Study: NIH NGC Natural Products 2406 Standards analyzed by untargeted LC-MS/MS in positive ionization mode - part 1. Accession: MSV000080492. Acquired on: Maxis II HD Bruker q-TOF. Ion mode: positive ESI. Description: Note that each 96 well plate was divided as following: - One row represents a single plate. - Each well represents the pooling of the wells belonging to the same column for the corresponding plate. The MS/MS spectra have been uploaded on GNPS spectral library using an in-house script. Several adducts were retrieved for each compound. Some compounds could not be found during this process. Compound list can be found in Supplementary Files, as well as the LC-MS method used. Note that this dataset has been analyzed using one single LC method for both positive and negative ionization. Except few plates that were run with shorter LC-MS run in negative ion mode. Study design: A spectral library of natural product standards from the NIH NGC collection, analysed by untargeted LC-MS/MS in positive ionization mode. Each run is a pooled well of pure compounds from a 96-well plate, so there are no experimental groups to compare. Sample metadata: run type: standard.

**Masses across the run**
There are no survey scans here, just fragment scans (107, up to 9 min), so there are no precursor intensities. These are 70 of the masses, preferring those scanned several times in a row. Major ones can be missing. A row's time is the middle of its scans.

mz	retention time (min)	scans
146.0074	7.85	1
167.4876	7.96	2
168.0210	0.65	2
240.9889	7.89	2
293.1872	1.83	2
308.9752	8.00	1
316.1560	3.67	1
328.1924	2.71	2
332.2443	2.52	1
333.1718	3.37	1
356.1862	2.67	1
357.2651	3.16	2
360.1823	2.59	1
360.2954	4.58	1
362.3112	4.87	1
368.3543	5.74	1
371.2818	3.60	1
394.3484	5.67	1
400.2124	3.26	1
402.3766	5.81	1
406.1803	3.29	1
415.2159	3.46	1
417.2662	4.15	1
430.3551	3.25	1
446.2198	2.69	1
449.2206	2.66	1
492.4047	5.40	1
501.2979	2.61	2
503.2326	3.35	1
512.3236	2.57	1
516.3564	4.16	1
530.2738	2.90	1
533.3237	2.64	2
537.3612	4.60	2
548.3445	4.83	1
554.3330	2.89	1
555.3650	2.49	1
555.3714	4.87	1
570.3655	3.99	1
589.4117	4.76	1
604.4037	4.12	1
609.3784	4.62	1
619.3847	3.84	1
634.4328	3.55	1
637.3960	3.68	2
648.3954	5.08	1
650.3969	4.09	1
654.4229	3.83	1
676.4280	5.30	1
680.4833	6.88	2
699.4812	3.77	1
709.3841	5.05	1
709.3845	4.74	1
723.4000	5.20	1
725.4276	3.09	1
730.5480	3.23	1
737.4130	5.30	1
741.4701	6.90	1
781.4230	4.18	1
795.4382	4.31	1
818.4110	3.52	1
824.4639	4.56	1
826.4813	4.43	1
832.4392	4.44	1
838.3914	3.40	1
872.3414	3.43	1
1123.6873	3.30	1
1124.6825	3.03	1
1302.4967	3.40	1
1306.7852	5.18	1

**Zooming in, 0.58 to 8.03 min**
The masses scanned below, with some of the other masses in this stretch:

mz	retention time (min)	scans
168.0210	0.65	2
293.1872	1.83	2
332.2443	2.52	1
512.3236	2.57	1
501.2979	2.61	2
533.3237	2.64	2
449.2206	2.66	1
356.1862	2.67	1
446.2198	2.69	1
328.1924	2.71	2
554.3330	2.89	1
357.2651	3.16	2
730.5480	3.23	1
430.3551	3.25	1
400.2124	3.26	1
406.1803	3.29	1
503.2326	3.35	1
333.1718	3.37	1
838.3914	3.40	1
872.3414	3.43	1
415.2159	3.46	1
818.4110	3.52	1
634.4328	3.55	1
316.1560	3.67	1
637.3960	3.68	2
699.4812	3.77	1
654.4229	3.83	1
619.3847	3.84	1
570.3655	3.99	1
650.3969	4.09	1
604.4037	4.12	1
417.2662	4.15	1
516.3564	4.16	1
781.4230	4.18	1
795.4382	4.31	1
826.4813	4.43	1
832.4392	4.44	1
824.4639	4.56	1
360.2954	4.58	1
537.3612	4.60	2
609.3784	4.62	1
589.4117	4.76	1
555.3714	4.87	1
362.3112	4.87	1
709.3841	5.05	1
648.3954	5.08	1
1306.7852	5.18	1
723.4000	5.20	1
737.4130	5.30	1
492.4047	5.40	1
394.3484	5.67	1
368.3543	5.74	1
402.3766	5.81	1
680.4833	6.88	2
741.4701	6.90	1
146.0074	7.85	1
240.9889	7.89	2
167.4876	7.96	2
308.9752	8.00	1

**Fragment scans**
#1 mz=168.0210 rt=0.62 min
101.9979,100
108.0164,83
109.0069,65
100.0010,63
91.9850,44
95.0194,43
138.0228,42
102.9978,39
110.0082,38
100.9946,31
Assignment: Reads as calcium adduct ion (CaC5H8N2O2+). Estimated probability 0.63.

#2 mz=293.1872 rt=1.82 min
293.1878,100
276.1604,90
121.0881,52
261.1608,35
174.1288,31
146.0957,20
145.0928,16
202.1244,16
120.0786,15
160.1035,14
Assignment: Ion formula probably C16H25N2O3+. Estimated probability 0.84.
Assigned peaks:
  146.0957 C10H12N+
  174.1288 C12H16N+
  202.1244 C13H16NO+
  261.1608 C15H21N2O2+
  276.1604 C16H22NO3+
  293.1878 C16H25N2O3+ precursor

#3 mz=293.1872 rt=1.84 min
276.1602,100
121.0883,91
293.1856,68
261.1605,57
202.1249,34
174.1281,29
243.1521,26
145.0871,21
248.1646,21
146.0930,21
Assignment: Ion formula probably C16H25N2O3+. Estimated probability 0.65.
Assigned peaks:
  145.0871 C7H13O3+
  174.1281 C12H16N+
  202.1249 C13H16NO+
  243.1521 C15H19N2O+
  248.1646 C15H22NO2+
  261.1605 C15H21N2O2+
  276.1602 C16H22NO3+
  293.1856 C16H25N2O3+ precursor

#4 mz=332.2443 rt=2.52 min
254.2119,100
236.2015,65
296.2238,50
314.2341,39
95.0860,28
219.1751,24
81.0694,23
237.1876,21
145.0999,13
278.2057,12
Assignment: Ion formula probably C17H34NO5+. Estimated probability 0.84.
Assigned peaks:
  81.0694 C6H9+
  95.0860 C7H11+
  145.0999 C11H13+
  219.1751 C15H23O+
  236.2015 C15H26NO+
  237.1876 C15H25O2+
  254.2119 C15H28NO2+
  296.2238 C17H30NO3+
  314.2341 C17H32NO4+

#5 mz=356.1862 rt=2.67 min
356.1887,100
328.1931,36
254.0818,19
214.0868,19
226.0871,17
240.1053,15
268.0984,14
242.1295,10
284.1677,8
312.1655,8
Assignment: Ion formula probably C21H26NO4+. Estimated probability 0.63.
Assigned peaks:
  214.0868 C13H12NO2+
  226.0871 C14H12NO2+
  254.0818 C15H12NO3+
  268.0984 C16H14NO3+
  284.1677 C18H22NO2+
  328.1931 C20H26NO3+
  356.1887 C21H26NO4+ precursor

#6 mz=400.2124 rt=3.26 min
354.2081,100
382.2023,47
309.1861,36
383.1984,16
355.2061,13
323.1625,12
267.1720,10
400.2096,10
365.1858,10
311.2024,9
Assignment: Ion formula probably C23H30NO5+. Estimated probability 0.81.
Assigned peaks:
  267.1720 C19H23O+
  309.1861 C21H25O2+
  311.2024 C21H27O2+
  323.1625 C21H23O3+
  354.2081 C22H28NO3+
  382.2023 C23H28NO4+
  400.2096 C23H30NO5+ precursor

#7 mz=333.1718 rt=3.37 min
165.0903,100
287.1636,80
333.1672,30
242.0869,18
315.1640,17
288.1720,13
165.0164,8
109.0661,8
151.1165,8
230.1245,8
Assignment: Ion formula probably C19H25O5+. The call may need more than this one scan. Estimated probability 0.52.
Assigned peaks:
  109.0661 C7H9O+
  165.0164 C8H5O4+
  165.0903 C10H13O2+
  287.1636 C18H23O3+
  333.1672 C19H25O5+ precursor

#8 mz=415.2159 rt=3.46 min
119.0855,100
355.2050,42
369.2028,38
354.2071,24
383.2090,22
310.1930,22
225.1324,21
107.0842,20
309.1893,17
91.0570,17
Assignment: Ion formula probably C24H31O6+. This scan alone may not settle the call. Estimated probability 0.73.
Assigned peaks:
  107.0842 C8H11+
  119.0855 C9H11+
  225.1324 C9H21O6+
  369.2028 C23H29O4+

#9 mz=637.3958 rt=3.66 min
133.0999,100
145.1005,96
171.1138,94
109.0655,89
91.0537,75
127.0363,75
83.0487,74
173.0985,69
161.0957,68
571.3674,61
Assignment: Ion formula probably C35H57O10+. Estimated probability 0.58.
Assigned peaks:
  83.0487 C5H7O+
  91.0537 C7H7+
  109.0655 C7H9O+
  133.0999 C10H13+
  145.1005 C11H13+
  161.0957 C11H13O+
  571.3674 C34H51O7+

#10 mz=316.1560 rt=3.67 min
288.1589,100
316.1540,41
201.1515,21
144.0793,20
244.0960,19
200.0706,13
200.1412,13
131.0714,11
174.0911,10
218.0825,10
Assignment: Ion formula probably C18H22NO4+. Estimated probability 0.85.
Assigned peaks:
  131.0714 C6H11O3+
  144.0793 C10H10N+
  174.0911 C11H12NO+
  200.0706 C12H10NO2+
  218.0825 C12H12NO3+
  244.0960 C14H14NO3+
  288.1589 C17H22NO3+
  316.1540 C18H22NO4+ precursor

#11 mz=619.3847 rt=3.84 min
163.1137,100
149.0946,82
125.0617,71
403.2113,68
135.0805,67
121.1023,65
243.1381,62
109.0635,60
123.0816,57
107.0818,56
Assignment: Ion formula probably C35H55O9+. Estimated probability 0.87.
Assigned peaks:
  109.0635 C7H9O+
  121.1023 C9H13+
  123.0816 C8H11O+
  135.0805 C9H11O+
  149.0946 C10H13O+
  163.1137 C11H15O+
  243.1381 C16H19O2+
  403.2113 C23H31O6+

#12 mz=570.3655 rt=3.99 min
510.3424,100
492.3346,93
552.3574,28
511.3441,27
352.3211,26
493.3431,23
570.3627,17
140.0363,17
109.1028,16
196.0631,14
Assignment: The ion is C30H52NO9+. Estimated probability 1.00.
Assigned peaks:
  109.1028 C8H13+
  352.3211 C22H42NO2+
  492.3346 C28H46NO6+
  493.3431 C25H49O9+
  510.3424 C28H48NO7+
  552.3574 C30H50NO8+
  570.3627 C30H52NO9+ precursor

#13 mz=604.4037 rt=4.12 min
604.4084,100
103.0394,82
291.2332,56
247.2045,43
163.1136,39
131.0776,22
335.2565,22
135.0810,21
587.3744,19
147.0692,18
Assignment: Ion formula probably C31H58NO10+. This scan alone may not settle the call. Estimated probability 0.80.
Assigned peaks:
  103.0394 C4H7O3+
  135.0810 C9H11O+
  163.1136 C11H15O+
  247.2045 C17H27O+
  291.2332 C19H31O2+
  335.2565 C21H35O3+
  587.3744 C31H55O10+
  604.4084 C31H58NO10+ precursor

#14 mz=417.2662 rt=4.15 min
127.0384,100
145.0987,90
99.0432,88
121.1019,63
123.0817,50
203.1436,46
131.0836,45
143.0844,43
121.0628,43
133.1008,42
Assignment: Ion formula probably C25H37O5+. Estimated probability 0.69.
Assigned peaks:
  99.0432 C5H7O2+
  121.1019 C9H13+
  123.0817 C8H11O+
  127.0384 C6H7O3+
  131.0836 C10H11+
  133.1008 C10H13+
  143.0844 C11H11+
  203.1436 C14H19O+
Possible structures for C25H36O5 [M+H]+ (probability):
  Remiprostol, COC(=O)CCC=CCCC1C(=O)CC(O)C1C=CCC(C)(O)C=CC1=CCCC1, p=24%
  other, p=76%

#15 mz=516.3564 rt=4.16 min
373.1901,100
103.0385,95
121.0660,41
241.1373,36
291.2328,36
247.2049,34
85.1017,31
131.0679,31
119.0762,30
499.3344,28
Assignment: The ion is C27H50NO8+. This scan alone may not settle the call. Estimated probability 0.94.
Assigned peaks:
  85.1017 C6H13+
  103.0385 C4H7O3+
  121.0660 C8H9O+
  247.2049 C17H27O+
  291.2328 C19H31O2+
  373.1901 C18H29O8+

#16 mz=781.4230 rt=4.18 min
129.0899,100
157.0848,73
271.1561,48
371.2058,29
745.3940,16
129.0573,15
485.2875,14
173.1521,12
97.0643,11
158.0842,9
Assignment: [M+H]+ of C37H64O17; best candidate, uncertain: CCC(C)C(OC(=O)C(OC(C)=O)C(C)C)C(=O)OC(C(=O)OC(C(=O)OC(C(=O)OCC(O)C(O)C(O)C(O)CO)C(C)CC)C(C)CC)C(C)CC. Estimated probability 0.50.
Assigned peaks:
  97.0643 C6H9O+
  129.0899 C7H13O2+
  157.0848 C8H13O3+
  173.1521 C10H21O2+
  271.1561 C14H23O5+
  371.2058 C19H31O7+
  745.3940 C37H61O15+
Possible structures for C37H64O17 [M+H]+ (probability):
  CCC(C)C(OC(=O)C(OC(C)=O)C(C)C)C(=O)OC(C(=O)OC(C(=O)OC(C(=O)OCC(O)C(O)C(O)C(O)CO)C(C)CC)C(C)CC)C(C)CC, p=50%
  CCC(C)C(OC(C)=O)C(=O)OC(C(=O)OC(C(=O)OC(C(=O)OC(C(=O)OCC(O)C(O)C(O)C(O)CO)C(C)C)C(C)CC)C(C)CC)C(C)CC (in silico), p=5%
  other, p=45%

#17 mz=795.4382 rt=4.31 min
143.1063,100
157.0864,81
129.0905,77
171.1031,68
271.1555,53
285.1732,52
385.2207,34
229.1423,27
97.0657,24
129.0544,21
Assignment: Likely CCC(C)C(OC(C)=O)C(=O)OC(C(=O)OC(C(=O)OC(C(=O)OC(C(=O)OCC(O)C(O)C(O)C(O)CO)C(C)CC)C(C)CC)C(C)CC)C(C)CC or a close isomer (C38H66O17, [M+H]+). Estimated probability 0.82.
Assigned peaks:
  97.0657 C6H9O+
  129.0544 C6H9O3+
  129.0905 C7H13O2+
  143.1063 C8H15O2+
  157.0864 C8H13O3+
  171.1031 C9H15O3+
  229.1423 C12H21O4+
  271.1555 C14H23O5+
Possible structures for C38H66O17 [M+H]+ (probability):
  CCC(C)C(OC(C)=O)C(=O)OC(C(=O)OC(C(=O)OC(C(=O)OC(C(=O)OCC(O)C(O)C(O)C(O)CO)C(C)CC)C(C)CC)C(C)CC)C(C)CC, p=20%
  CCC(C)C(OC(C)=O)C(=O)OC(C(=O)OC(C(=O)OC(C(=O)OC(C(=O)OC(CO)C(O)C(O)C(O)CO)C(C)CC)C(C)CC)C(C)CC)C(C)CC, p=6%
  CCC(C)C(OC(C)=O)C(=O)OC(C(=O)OC(C(=O)OC(C(=O)OC(C(=O)OC(C(O)CO)C(O)C(O)CO)C(C)CC)C(C)CC)C(C)CC)C(C)CC (in silico), p=3%
  other, p=71%

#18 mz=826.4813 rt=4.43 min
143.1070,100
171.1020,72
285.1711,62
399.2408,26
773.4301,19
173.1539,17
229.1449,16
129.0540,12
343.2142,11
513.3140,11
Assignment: Ion formula probably C39H72NO17+. Estimated probability 0.82.
Assigned peaks:
  129.0540 C6H9O3+
  143.1070 C8H15O2+
  171.1020 C9H15O3+
  173.1539 C10H21O2+
  229.1449 C12H21O4+
  285.1711 C15H25O5+
  773.4301 C39H65O15+

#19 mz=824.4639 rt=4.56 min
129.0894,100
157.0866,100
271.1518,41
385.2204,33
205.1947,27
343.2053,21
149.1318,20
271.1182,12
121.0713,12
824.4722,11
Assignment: Ion C39H70NO17+, likely [M+NH4]+ of C39H66O17; structure open. Estimated probability 0.75.
Assigned peaks:
  129.0894 C7H13O2+
  149.1318 C11H17+
  157.0866 C8H13O3+
  205.1947 C15H25+
  271.1182 C13H19O6+
  271.1518 C14H23O5+
  343.2053 C25H27O+
  824.4722 C39H70NO17+ precursor
Possible structures for C39H66O17 [M+NH4]+ (probability):
  CCC(C)C(OC(C)=O)C(=O)OC(C(=O)OC(C(=O)OC(C(=O)OC(C(=O)OCC(O)C(OC(C)=O)C(O)CO)C(C)CC)C(C)CC)C(C)CC)C(C)CC (in silico), p=12%
  other, p=88%

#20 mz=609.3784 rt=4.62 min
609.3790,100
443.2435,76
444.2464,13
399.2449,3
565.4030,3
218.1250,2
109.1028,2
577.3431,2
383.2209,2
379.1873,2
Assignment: Ion formula probably C35H54NaO7+. This ion alone may not settle the call. Estimated probability 0.73.

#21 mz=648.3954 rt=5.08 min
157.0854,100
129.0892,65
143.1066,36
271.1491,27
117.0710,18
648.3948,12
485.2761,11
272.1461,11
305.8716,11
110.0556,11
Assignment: Ion formula probably C32H58NO12+. Estimated probability 0.84.
Assigned peaks:
  117.0710 C9H9+
  129.0892 C7H13O2+
  143.1066 C8H15O2+
  157.0854 C8H13O3+
  271.1491 C21H19+
  485.2761 C25H41O9+
  648.3948 C32H58NO12+ precursor

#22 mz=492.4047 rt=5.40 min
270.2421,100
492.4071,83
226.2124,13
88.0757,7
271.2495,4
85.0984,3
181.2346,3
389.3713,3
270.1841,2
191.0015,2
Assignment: [M+Na]+ of C28H55NO4; a weak lead is 2-[dodecanoyl(2-hydroxyethyl)amino]ethyl dodecanoate, CCCCCCCCCCCC(=O)OCCN(CCO)C(=O)CCCCCCCCCCC or something close to it. Estimated probability 0.53.
Assigned peaks:
  88.0757 C4H10NO+
  270.2421 C16H32NO2+
  492.4071 C28H55NNaO4+ precursor

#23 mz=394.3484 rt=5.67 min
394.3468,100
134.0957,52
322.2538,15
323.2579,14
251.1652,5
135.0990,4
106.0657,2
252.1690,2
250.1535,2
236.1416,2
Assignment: [M+H]+ of C28H43N; best candidate, uncertain: DODPA, CC(C)(C)CC(C)(C)c1ccc(Nc2ccc(C(C)(C)CC(C)(C)C)cc2)cc1. Estimated probability 0.70. Likely class: Benzene and substituted derivatives.
Assigned peaks:
  106.0657 C7H8N+
  134.0957 C9H12N+
  322.2538 C23H32N+
  394.3468 C28H44N+ precursor
Possible structures for C28H43N [M+H]+ (probability):
  DODPA, CC(C)(C)CC(C)(C)c1ccc(Nc2ccc(C(C)(C)CC(C)(C)C)cc2)cc1, p=70%
  CCCCCC(C)(C)c1ccc(Nc2ccc(C(C)(C)CCCCC)cc2)cc1, p=12%
  CCC(C)(C)C(C)(C)c1ccc(Nc2ccc(C(C)(C)C(C)(C)CC)cc2)cc1, p=4%
  other, p=14%

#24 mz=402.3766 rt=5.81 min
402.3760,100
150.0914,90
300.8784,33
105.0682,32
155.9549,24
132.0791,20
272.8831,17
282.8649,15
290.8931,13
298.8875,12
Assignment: Ion formula probably C27H48NO+. This scan alone may not settle the call.

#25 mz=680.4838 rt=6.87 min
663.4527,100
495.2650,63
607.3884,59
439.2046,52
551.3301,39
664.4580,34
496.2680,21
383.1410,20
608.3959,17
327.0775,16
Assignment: [M+NH4]+ of C42H63O4P, probably Tris(2,4-di-tert-butylphenyl)phosphate, CC(C)(C)c1ccc(OP(=O)(Oc2ccc(C(C)(C)C)cc2C(C)(C)C)Oc2ccc(C(C)(C)C)cc2C(C)(C)C)c(C(C)(C)C)c1. Estimated probability 0.84. Likely class: Organic phosphoric acids and derivatives.
Assigned peaks:
  383.1410 C22H24O4P+
  439.2046 C26H32O4P+
  495.2650 C30H40O4P+
  551.3301 C34H48O4P+
  607.3884 C38H56O4P+
  663.4527 C42H64O4P+
Possible structures for C42H63O4P [M+NH4]+ (probability):
  Tris(2,4-di-tert-butylphenyl)phosphate, CC(C)(C)c1ccc(OP(=O)(Oc2ccc(C(C)(C)C)cc2C(C)(C)C)Oc2ccc(C(C)(C)C)cc2C(C)(C)C)c(C(C)(C)C)c1, p=84%
  other, p=16%

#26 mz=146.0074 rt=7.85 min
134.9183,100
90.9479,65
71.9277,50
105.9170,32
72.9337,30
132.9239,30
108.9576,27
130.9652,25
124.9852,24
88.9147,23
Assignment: Likely inorganic or metal-containing ion. This scan alone may not settle the call. Estimated probability 0.71.

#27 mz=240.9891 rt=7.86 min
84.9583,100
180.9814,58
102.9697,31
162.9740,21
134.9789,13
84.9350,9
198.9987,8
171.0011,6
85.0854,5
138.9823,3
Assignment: Likely inorganic or metal-containing ion. Estimated probability 0.80.

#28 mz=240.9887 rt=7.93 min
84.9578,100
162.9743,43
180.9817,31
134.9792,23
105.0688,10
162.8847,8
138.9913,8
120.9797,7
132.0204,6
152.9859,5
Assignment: Likely inorganic or metal-containing ion. Estimated probability 0.80.

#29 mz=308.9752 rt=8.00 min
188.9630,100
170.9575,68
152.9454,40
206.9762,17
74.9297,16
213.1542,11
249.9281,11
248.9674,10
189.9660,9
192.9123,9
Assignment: Likely inorganic or metal-containing ion. Estimated probability 0.80.

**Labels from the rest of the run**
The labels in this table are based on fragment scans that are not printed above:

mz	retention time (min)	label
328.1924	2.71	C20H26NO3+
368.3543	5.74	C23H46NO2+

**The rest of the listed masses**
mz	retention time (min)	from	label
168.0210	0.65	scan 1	probably a calcium adduct ion
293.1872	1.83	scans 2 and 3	tentatively C16H25N2O3+
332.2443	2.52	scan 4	tentatively C17H34NO5+
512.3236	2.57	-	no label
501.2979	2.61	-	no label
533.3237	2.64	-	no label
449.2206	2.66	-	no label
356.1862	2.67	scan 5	tentatively C21H26NO4+
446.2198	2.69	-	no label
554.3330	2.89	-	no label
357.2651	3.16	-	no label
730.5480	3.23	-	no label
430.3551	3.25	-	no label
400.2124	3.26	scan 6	tentatively C23H30NO5+
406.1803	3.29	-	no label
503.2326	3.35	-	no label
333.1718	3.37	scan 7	tentatively C19H25O5+
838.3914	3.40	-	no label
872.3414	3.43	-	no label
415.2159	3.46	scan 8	tentatively C24H31O6+
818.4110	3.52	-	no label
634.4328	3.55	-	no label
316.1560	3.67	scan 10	tentatively C18H22NO4+
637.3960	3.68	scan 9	tentatively C35H57O10+
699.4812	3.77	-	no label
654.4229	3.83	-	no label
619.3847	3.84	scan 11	tentatively C35H55O9+
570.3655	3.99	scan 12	C30H52NO9+
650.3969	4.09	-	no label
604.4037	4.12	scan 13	tentatively C31H58NO10+
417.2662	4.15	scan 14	tentatively C25H37O5+
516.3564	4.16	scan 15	probably C27H50NO8+
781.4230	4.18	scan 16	tentatively CCC(C)C(OC(=O)C(OC(C)=O)C(C)C)C(=O)OC(C(=O)OC(C(=O)OC(C(=O)OCC(O)C(O)C(O)C(O)CO)C(C)CC)C(C)CC)C(C)CC, C37H64O17 [M+H]+
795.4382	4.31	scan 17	likely CCC(C)C(OC(C)=O)C(=O)OC(C(=O)OC(C(=O)OC(C(=O)OC(C(=O)OCC(O)C(O)C(O)C(O)CO)C(C)CC)C(C)CC)C(C)CC)C(C)CC or an isomer, C38H66O17 [M+H]+
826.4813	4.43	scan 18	tentatively C39H72NO17+
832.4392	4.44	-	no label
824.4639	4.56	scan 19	probably C39H66O17 [M+NH4]+
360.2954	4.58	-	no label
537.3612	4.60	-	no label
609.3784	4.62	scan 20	tentatively C35H54NaO7+
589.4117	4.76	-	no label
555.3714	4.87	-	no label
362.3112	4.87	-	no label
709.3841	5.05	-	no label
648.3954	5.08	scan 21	tentatively C32H58NO12+
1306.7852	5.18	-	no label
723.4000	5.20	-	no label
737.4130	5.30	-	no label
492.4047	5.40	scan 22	tentatively 2-[dodecanoyl(2-hydroxyethyl)amino]ethyl dodecanoate or an isomer, C28H55NO4 [M+Na]+, usually a lab contaminant
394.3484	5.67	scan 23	tentatively DODPA, C28H43N [M+H]+, usually a lab contaminant
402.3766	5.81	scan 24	tentatively C27H48NO+
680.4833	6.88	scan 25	likely Tris(2,4-di-tert-butylphenyl)phosphate, C42H63O4P [M+NH4]+, usually a lab contaminant
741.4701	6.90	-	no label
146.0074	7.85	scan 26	probably an inorganic or metal-containing ion
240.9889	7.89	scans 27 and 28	probably an inorganic or metal-containing ion
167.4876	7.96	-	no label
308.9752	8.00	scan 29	probably an inorganic or metal-containing ion